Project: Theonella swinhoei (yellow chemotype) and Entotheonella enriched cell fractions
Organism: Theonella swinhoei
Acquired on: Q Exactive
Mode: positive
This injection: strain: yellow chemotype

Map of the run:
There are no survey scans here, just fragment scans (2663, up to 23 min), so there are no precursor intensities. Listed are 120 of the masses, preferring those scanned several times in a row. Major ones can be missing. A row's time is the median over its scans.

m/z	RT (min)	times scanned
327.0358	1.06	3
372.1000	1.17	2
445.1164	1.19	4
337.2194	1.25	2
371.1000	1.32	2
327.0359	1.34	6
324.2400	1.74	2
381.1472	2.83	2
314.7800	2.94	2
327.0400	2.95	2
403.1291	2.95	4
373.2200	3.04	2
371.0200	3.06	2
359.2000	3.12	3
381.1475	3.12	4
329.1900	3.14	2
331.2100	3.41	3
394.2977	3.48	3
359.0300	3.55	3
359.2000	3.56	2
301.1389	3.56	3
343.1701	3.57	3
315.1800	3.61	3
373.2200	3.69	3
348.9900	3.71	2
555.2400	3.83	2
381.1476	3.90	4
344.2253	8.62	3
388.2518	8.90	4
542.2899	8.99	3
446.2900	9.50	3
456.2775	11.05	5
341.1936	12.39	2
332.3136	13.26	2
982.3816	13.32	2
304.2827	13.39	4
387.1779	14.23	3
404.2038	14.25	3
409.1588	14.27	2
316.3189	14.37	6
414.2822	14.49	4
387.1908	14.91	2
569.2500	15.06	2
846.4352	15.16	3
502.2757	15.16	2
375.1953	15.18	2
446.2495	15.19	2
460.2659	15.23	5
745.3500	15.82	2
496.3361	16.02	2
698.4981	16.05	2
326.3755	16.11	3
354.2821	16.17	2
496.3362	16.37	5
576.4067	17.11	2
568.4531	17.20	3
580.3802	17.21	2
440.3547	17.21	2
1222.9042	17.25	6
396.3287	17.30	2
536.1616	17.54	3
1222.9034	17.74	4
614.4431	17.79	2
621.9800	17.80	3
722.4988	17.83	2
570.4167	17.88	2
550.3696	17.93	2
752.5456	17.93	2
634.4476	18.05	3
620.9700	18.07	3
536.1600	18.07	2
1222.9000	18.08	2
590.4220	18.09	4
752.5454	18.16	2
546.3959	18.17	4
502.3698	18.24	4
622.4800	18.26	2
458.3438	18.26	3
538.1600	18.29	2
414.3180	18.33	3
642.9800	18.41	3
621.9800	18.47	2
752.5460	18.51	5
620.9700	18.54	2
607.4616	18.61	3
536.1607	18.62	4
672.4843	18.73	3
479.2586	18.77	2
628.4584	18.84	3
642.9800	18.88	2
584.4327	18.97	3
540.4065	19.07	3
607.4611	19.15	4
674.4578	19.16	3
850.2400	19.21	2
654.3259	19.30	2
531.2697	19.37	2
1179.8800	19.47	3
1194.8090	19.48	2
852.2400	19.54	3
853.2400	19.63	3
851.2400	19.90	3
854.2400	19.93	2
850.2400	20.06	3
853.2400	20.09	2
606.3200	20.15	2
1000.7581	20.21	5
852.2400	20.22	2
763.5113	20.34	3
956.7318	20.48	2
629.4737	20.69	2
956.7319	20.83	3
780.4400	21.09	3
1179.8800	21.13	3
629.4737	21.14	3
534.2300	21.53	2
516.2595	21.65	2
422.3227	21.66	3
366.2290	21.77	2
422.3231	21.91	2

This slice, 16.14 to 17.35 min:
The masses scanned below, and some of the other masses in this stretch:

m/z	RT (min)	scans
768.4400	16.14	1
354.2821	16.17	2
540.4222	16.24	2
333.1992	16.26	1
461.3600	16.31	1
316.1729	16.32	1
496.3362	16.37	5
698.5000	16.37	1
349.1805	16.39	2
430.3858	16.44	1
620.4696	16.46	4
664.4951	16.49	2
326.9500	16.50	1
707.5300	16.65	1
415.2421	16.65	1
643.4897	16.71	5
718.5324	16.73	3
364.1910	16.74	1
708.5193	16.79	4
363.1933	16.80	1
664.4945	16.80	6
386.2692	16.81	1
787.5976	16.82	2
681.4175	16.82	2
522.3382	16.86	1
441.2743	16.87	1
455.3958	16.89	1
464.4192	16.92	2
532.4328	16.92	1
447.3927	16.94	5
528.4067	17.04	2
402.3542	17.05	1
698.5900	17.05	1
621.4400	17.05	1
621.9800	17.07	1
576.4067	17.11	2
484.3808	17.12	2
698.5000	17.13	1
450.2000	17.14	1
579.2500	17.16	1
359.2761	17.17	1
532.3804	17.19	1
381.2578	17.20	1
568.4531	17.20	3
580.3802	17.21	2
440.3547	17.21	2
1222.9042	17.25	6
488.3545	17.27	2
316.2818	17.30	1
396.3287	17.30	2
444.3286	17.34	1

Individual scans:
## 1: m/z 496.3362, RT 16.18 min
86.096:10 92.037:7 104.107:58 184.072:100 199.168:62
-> Fragment formulas: 199.168 C12H23O2+, 184.072 C5H15NO4P+, 104.107 C5H14NO+. lysophosphatidylcholine; LPC 16:0; C24H50NO7P; [M+H]+.

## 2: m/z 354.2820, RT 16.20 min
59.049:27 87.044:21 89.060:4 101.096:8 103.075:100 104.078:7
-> Fragments: 103.075 C5H11O2+, 101.096 C6H13O+, 87.044 C4H7O2+, 59.049 C3H7O+. Likely formula C17H36O6 ([M+NH4]+, ion C17H40NO6+). (p = 0.95).
Possible structures for C17H36O6 [M+NH4]+ (probability): CCCCOCCOCCOCOCCOCCOCCCC 0.42; none of these 0.58

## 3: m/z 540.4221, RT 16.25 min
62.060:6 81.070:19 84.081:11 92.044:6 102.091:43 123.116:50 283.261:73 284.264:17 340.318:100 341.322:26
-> Fragments: 340.318 C21H42NO2+, 283.261 C18H35O2+. Likely formula C31H57NO6 ([M+H]+, ion C31H58NO6+). (p = 0.94). Likely class: Fatty Acyls.
Possible structures for C31H57NO6 [M+H]+ (probability): CCCCCCCCCCCCCCCC(=O)OCCN1C(C)(C)CC(OC(=O)CCC(=O)O)CC1(C)C (in silico) 0.23; none of these 0.77

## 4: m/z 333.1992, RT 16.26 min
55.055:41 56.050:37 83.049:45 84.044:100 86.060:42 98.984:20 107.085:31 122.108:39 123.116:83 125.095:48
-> Best ion formula, uncertain: C15H29N2O6+. Another ion of the same compound would help confirm this. (p = 0.78)

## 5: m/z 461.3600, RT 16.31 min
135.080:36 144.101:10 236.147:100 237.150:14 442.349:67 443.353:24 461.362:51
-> Small ions: 144.101 C7H14NO2+, 135.080 C9H11O+.

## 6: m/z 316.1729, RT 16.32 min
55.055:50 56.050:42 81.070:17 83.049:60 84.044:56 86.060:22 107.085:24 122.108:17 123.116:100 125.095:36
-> Peaks explained: 125.095 C8H13O+, 123.116 C9H15+, 83.049 C5H7O+, 55.055 C4H7+. Composition C15H26NO6+; not identified further. (p = 0.98)

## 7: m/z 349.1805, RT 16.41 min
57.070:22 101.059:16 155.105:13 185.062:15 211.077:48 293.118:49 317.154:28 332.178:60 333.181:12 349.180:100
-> Peaks explained: 317.154 C19H25O2S+, 293.118 C16H21O3S+, 211.077 C11H15O2S+, 185.062 C9H13O2S+, 101.059 C5H9O2+, 57.070 C4H9+. Best ion formula, uncertain: C20H29O3S+. (p = 0.58)

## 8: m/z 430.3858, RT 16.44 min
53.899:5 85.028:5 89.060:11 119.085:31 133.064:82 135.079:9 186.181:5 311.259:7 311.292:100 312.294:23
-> Fragment formulas: 311.292 C20H39O2+, 133.064 C9H9O+. Best ion formula, uncertain: C25H52NO4+. (p = 0.58)

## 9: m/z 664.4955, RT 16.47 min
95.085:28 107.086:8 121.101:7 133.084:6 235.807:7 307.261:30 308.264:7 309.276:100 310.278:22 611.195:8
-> Assigned ions: 309.276 C20H37O2+, 307.261 C20H35O2+, 95.085 C7H11+. Likely formula C35H66O10 ([M+NH4]+, ion C35H70NO10+). (p = 0.88)

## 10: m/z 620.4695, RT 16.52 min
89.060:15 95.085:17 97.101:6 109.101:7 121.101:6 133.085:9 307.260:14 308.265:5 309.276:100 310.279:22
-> Peaks explained: 309.276 C20H37O2+, 109.101 C8H13+, 95.085 C7H11+. Likely formula C33H62O9 ([M+NH4]+, ion C33H66NO9+). (p = 0.95).
Possible structures for C33H62O9 [M+NH4]+ (probability): CCCCCCCCC=CCCCCCCCC(=O)OCCOCC(OCCO)C1CCC(OCCO)C1OCCO 0.11; none of these 0.89

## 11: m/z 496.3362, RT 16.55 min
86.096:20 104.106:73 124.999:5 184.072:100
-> Peaks explained: 184.072 C5H15NO4P+, 124.999 C2H6O4P+, 104.106 C5H14NO+, 86.096 C5H12N+. [M+H]+ of LPC 16:0, C24H50NO7P (rule-based lipid annotation).

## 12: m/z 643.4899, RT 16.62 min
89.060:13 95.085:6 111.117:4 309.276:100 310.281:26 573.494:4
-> Small ions: 95.085 C7H11+, 89.060 C4H9O2+.

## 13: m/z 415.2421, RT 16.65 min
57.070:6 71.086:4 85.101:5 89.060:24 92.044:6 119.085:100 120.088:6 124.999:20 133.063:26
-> Small ions: 119.085 C9H11+, 89.060 C4H9O2+, 85.101 C6H13+.

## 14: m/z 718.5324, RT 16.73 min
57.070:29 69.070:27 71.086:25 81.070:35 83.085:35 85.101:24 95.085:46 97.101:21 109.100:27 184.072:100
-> Peaks explained: 184.072 C5H15NO4P+, 95.085 C7H11+, 83.085 C6H11+, 81.070 C6H9+, 69.070 C5H9+, 57.070 C4H9+. phosphatidylcholine; PC 31:1; C39H76NO8P; [M+H]+.

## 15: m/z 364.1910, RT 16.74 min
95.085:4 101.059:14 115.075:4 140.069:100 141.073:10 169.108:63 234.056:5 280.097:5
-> Candidate ion formulas, none certain: C20H30NO3S+ 0.80. Top candidate: [M+H]+ of C20H29NO3S. Small ions: 101.059 C5H9O2+.

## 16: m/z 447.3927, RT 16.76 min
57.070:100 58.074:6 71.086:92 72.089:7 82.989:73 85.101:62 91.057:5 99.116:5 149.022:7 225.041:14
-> Peaks explained: 85.101 C6H13+, 82.989 H4O3P+, 71.086 C5H11+, 57.070 C4H9+. Likely formula C26H55O3P ([M+H]+, ion C26H56O3P+). (p = 0.88)

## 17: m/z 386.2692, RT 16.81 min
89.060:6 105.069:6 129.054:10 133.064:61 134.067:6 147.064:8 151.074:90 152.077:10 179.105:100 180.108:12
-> Candidate ion formulas, none certain: C21H40NO3S+ 0.77. Top candidate: [M+H]+ of C21H39NO3S. Under C21H40NO3S+: assigned product ions: 179.105 C11H15O2+, 151.074 C9H11O2+.

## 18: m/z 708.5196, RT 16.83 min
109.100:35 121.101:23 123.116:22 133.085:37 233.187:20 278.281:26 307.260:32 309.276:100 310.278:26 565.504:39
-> Assigned ions: 307.260 C20H35O2+, 123.116 C9H15+, 121.101 C9H13+, 109.100 C8H13+. Best ion formula, uncertain: C37H74NO11+.

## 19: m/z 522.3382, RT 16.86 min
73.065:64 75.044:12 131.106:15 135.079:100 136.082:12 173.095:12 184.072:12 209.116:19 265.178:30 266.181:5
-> Best ion formula, uncertain: C29H48NO7+. This spectrum alone may not be enough to confirm it. (p = 0.53)

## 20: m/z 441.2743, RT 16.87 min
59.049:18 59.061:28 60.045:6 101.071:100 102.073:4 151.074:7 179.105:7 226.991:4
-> Candidate ion formulas, none certain: C23H41N2O4S+ 0.25. Small ions: 101.071 C4H9N2O+, 60.045 C2H6NO+, 59.061 C2H7N2+, 59.049 C3H7O+.

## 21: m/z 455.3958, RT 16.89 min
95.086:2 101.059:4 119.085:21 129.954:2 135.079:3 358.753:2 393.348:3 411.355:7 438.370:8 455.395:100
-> Assigned product ions: 438.370 C30H48NO+, 119.085 C9H11+. Composition C30H51N2O+; not identified further. (p = 0.97)

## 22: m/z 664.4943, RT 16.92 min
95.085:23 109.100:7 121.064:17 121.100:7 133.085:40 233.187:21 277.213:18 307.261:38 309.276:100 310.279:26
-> Peaks explained: 307.261 C20H35O2+, 121.064 C8H9O+, 95.085 C7H11+. Likely formula C35H66O10 ([M+NH4]+, ion C35H70NO10+). Much of the strong signal is not assigned to this ion.

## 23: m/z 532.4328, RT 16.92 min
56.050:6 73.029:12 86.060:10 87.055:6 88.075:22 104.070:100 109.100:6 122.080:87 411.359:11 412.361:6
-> Assigned product ions: 122.080 C4H12NO3+, 104.070 C4H10NO2+. Formula only (level 4): ion C33H58NO4+; adduct uncertain.

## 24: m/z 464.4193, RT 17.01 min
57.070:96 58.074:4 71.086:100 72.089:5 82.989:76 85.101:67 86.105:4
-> Composition C26H59NO3P+; not identified further. Another ion of the same compound would help confirm this. (p = 0.90)

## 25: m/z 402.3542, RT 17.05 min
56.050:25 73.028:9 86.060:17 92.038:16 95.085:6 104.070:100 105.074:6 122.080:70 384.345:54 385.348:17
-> Assigned product ions: 384.345 C23H46NO3+, 122.080 C4H12NO3+, 104.070 C4H10NO2+, 56.050 C3H6N+. Likely formula C23H47NO4 ([M+H]+, ion C23H48NO4+). (p = 0.93).
Possible structures for C23H47NO4 [M+H]+ (probability): CCCCCCCCCCCCCCCCCCC(=O)OCC(N)(CO)CO (in silico) 0.04; CCCCCCCCCCCCCCCCCCC(=O)NC(CO)(CO)CO 0.04; CCCCCCCCCCCCCCCCCCC(=O)ON(CCO)CCO (in silico) 0.03; none of these 0.89

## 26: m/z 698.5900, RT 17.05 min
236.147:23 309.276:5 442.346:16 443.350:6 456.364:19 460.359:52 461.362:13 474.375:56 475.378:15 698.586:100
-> Fragment formulas: 474.375 C26H52NO6+, 460.359 C25H50NO6+, 456.364 C26H50NO5+, 309.276 C20H37O2+, 236.147 C10H22NO5+. Likely formula C41H79NO7 ([M+H]+, ion C41H80NO7+). (p = 0.93) Likely class: Glycerolipids.

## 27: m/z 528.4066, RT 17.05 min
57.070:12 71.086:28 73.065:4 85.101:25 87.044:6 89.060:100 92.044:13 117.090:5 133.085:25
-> Assigned product ions: 89.060 C4H9O2+, 85.101 C6H13+, 71.086 C5H11+. [M+NH4]+ of C26H54O9; a weak lead is CCCCCCCCCCOCCOCCOCCOCCOCCOCCOCCOCCO or something close to it. (p = 0.53).
Possible structures for C26H54O9 [M+NH4]+ (probability): CCCCCCCCCCOCCOCCOCCOCCOCCOCCOCCOCCO 0.41; none of these 0.59

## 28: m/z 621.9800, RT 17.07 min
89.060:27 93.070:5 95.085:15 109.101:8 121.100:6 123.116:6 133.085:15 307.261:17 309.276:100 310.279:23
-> Small ions: 123.116 C9H15+, 121.100 C9H13+, 109.101 C8H13+, 95.085 C7H11+, 89.060 C4H9O2+.

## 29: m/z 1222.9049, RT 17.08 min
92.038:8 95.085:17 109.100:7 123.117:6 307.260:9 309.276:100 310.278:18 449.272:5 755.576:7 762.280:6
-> Likely formula C33H62O9 ([2M+NH4]+, ion C66H128NO18+). Another ion of the same compound would help confirm this. (p = 0.88)

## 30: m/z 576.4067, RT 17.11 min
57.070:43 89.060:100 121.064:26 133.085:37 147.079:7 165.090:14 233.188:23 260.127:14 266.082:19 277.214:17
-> Peaks explained: 133.085 C6H13O3+, 121.064 C8H9O+, 89.060 C4H9O2+, 57.070 C4H9+. Likely formula C30H54O9 ([M+NH4]+, ion C30H58NO9+). (p = 0.96).
Possible structures for C30H54O9 [M+NH4]+ (probability): Anapoe-X-114, CC(C)(C)CC(C)(C)c1ccc(OCCOCCOCCOCCOCCOCCOCCOCCO)cc1 0.54; none of these 0.46

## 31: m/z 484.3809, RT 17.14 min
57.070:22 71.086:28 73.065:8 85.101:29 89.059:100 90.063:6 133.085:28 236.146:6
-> Peaks explained: 133.085 C6H13O3+, 89.059 C4H9O2+, 85.101 C6H13+, 71.086 C5H11+. [M+NH4]+ of C24H50O8; a weak lead is CCCCCCCCCCOCCOCCOCCOCCOCCOCCOCCO or something close to it. (p = 0.53).
Possible structures for C24H50O8 [M+NH4]+ (probability): CCCCCCCCCCOCCOCCOCCOCCOCCOCCOCCO 0.38; none of these 0.62

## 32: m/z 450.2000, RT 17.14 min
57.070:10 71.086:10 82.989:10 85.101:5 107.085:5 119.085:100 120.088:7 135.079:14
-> Candidate ion formulas, none certain: C20H33N3NaO5S+ 0.18. Small ions: 135.079 C9H11O+, 119.085 C9H11+, 71.086 C5H11+, 57.070 C4H9+.

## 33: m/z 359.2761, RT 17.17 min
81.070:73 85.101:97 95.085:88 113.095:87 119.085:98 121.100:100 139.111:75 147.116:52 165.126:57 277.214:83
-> Assigned product ions: 121.100 C9H13+, 119.085 C9H11+, 85.101 C6H13+. Tentatively the lipid FA 18:1;O3 ethyl ester (C20H38O5, [M+H]+). (p = 0.50)

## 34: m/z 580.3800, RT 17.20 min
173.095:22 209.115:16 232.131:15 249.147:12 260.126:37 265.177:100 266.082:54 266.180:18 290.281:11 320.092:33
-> Assigned product ions: 265.177 C16H25O3+, 260.126 C15H18NO3+, 232.131 C14H18NO2+, 173.095 C12H13O+. Best ion formula, uncertain: C32H54NO8+. (p = 0.59)

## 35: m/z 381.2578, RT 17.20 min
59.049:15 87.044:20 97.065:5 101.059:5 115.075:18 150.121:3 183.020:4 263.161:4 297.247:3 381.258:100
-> Comes out with scan 33, and the two masses fit one molecule, C20H38O5, as [M+H]+ there and [M+Na]+ here. That would make the ion C20H38NaO5+.

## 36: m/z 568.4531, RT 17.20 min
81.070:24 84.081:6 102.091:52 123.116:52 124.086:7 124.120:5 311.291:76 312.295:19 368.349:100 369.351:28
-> Peaks explained: 368.349 C23H46NO2+, 311.291 C20H39O2+, 123.116 C9H15+, 102.091 C5H12NO+. Likely formula C33H61NO6 ([M+H]+, ion C33H62NO6+). (p = 0.95).
Possible structures for C33H61NO6 [M+H]+ (probability): CCCCCCCCCCCCCCCCCC(=O)OCCN1C(C)(C)CC(OC(=O)CCC(=O)O)CC1(C)C (in silico) 0.22; none of these 0.78

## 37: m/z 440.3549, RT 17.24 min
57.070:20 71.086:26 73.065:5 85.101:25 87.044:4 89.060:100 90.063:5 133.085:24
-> Fragment formulas: 89.060 C4H9O2+, 71.086 C5H11+. [M+NH4]+ of C22H46O7; a weak lead is CCCCCCCCCCOCCOCCOCCOCCOCCOCCO or something close to it. (p = 0.53).
Possible structures for C22H46O7 [M+NH4]+ (probability): CCCCCCCCCCOCCOCCOCCOCCOCCOCCO 0.37; CC(C)CCCCCCCOCCOCCOCCOCCOCCOCCO 0.06; none of these 0.57

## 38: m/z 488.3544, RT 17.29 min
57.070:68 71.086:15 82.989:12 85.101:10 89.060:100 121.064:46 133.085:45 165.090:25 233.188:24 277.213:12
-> Fragments: 233.188 C16H25O+, 165.090 C10H13O2+, 121.064 C8H9O+, 85.101 C6H13+, 71.086 C5H11+, 57.070 C4H9+. Likely CC(C)(C)CC(C)(C)c1ccc(OCCOCCOCCOCCOCCOCCO)cc1 (C26H46O7, [M+NH4]+). (p = 0.76). Likely class: Benzene and substituted derivatives.
Possible structures for C26H46O7 [M+NH4]+ (probability): CC(C)(C)CC(C)(C)c1ccc(OCCOCCOCCOCCOCCOCCO)cc1 0.76; none of these 0.24

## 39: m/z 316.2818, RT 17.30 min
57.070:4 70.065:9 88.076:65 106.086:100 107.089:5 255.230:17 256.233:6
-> Assigned product ions: 255.230 C16H31O2+, 106.086 C4H12NO2+, 88.076 C4H10NO+. [M+H]+ of C18H37NO3; a weak lead is N,N-bis(2-hydroxyethyl)tetradecanamide, CCCCCCCCCCCCCC(=O)N(CCO)CCO or something close to it. (p = 0.56)

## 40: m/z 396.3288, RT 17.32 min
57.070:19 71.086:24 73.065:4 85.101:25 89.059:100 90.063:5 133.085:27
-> Peaks explained: 133.085 C6H13O3+, 89.059 C4H9O2+, 85.101 C6H13+, 71.086 C5H11+. [M+NH4]+ of C20H42O6; a weak lead is 2-[2-[2-[2-(2-decoxyethoxy)ethoxy]ethoxy]ethoxy]ethanol, CCCCCCCCCCOCCOCCOCCOCCOCCO or something close to it. (p = 0.52). Likely class: Organooxygen compounds.
Possible structures for C20H42O6 [M+NH4]+ (probability): 2-[2-[2-[2-(2-decoxyethoxy)ethoxy]ethoxy]ethoxy]ethanol, CCCCCCCCCCOCCOCCOCCOCCOCCO 0.32; CCCCC(C)CCCCOCCOCCOCCOCCOCCO 0.06; CCCCCCC(C)CCOCCOCCOCCOCCOCCO 0.05; CC(C)CCCCCCCOCCOCCOCCOCCOCCO 0.04; CCCCCC(C)CCCOCCOCCOCCOCCOCCO 0.04; none of these 0.49

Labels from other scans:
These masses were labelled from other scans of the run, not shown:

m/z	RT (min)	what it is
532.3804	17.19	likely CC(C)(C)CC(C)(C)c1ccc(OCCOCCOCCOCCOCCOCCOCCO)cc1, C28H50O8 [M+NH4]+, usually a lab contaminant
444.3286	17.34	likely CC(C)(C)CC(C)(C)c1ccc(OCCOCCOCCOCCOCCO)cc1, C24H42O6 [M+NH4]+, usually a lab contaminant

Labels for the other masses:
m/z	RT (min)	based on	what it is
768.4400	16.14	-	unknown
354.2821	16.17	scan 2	probably C17H36O6 [M+NH4]+
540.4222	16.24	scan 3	probably C31H57NO6 [M+H]+
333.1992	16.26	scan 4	tentatively C15H29N2O6+
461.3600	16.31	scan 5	unknown
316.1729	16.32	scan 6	C15H26NO6+
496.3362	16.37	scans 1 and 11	LPC 16:0, C24H50NO7P [M+H]+
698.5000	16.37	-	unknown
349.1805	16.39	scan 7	tentatively C20H29O3S+
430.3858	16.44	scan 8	tentatively C25H52NO4+
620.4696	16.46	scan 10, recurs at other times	probably C33H62O9 [M+NH4]+ (perhaps background, or a peak's tail)
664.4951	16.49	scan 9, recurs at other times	probably C35H66O10 [M+NH4]+ (perhaps background, or a peak's tail)
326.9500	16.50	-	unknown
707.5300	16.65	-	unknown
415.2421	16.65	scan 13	unknown
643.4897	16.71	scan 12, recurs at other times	unknown (perhaps background, or a peak's tail)
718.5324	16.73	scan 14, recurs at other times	PC 31:1, C39H76NO8P [M+H]+ (perhaps background, or a peak's tail)
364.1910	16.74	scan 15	unknown
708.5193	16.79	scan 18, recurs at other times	tentatively C37H74NO11+ (perhaps background, or a peak's tail)
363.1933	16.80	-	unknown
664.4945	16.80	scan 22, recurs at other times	probably C35H66O10 [M+NH4]+ (the spectrum may be mixed) (perhaps background, or a peak's tail)
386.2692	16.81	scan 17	unknown
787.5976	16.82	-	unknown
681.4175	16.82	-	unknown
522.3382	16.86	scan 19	tentatively C29H48NO7+
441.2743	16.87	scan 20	unknown
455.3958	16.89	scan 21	C30H51N2O+
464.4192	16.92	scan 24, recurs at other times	probably C26H59NO3P+ (perhaps background, or a peak's tail)
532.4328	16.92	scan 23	C33H58NO4+
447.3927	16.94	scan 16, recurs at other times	probably C26H55O3P [M+H]+ (perhaps background, or a peak's tail)
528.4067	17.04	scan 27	tentatively CCCCCCCCCCOCCOCCOCCOCCOCCOCCOCCOCCO or an isomer, C26H54O9 [M+NH4]+, usually a lab contaminant
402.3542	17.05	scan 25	probably C23H47NO4 [M+H]+
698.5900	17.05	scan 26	probably C41H79NO7 [M+H]+
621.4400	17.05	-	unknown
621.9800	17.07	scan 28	unknown
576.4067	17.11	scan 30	probably C30H54O9 [M+NH4]+, in a PEG-type series, so probably a contaminant
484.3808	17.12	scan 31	tentatively CCCCCCCCCCOCCOCCOCCOCCOCCOCCOCCO or an isomer, C24H50O8 [M+NH4]+, usually a lab contaminant
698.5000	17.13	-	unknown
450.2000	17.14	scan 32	unknown
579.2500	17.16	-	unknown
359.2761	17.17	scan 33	tentatively FA 18:1;O3 ethyl ester, C20H38O5 [M+H]+
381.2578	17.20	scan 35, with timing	probably [M+Na]+ of the molecule that gives 359.2761 (tentatively FA 18:1;O3 ethyl ester)
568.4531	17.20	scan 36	probably C33H61NO6 [M+H]+
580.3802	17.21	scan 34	tentatively C32H54NO8+
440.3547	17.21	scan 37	tentatively CCCCCCCCCCOCCOCCOCCOCCOCCOCCO or an isomer, C22H46O7 [M+NH4]+, usually a lab contaminant
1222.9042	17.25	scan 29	probably C33H62O9 [2M+NH4]+
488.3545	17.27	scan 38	likely CC(C)(C)CC(C)(C)c1ccc(OCCOCCOCCOCCOCCOCCO)cc1, C26H46O7 [M+NH4]+, usually a lab contaminant
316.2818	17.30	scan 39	tentatively N,N-bis(2-hydroxyethyl)tetradecanamide or an isomer, C18H37NO3 [M+H]+, usually a lab contaminant
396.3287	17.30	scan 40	tentatively 2-[2-[2-[2-(2-decoxyethoxy)ethoxy]ethoxy]ethoxy]ethanol or an isomer, C20H42O6 [M+NH4]+, usually a lab contaminant

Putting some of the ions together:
- At 17.17 min, 2 masses probably come from one molecule, tentatively FA 18:1;O3 ethyl ester (C20H38O5): 359.2761 [M+H]+ and 381.2578 [M+Na]+.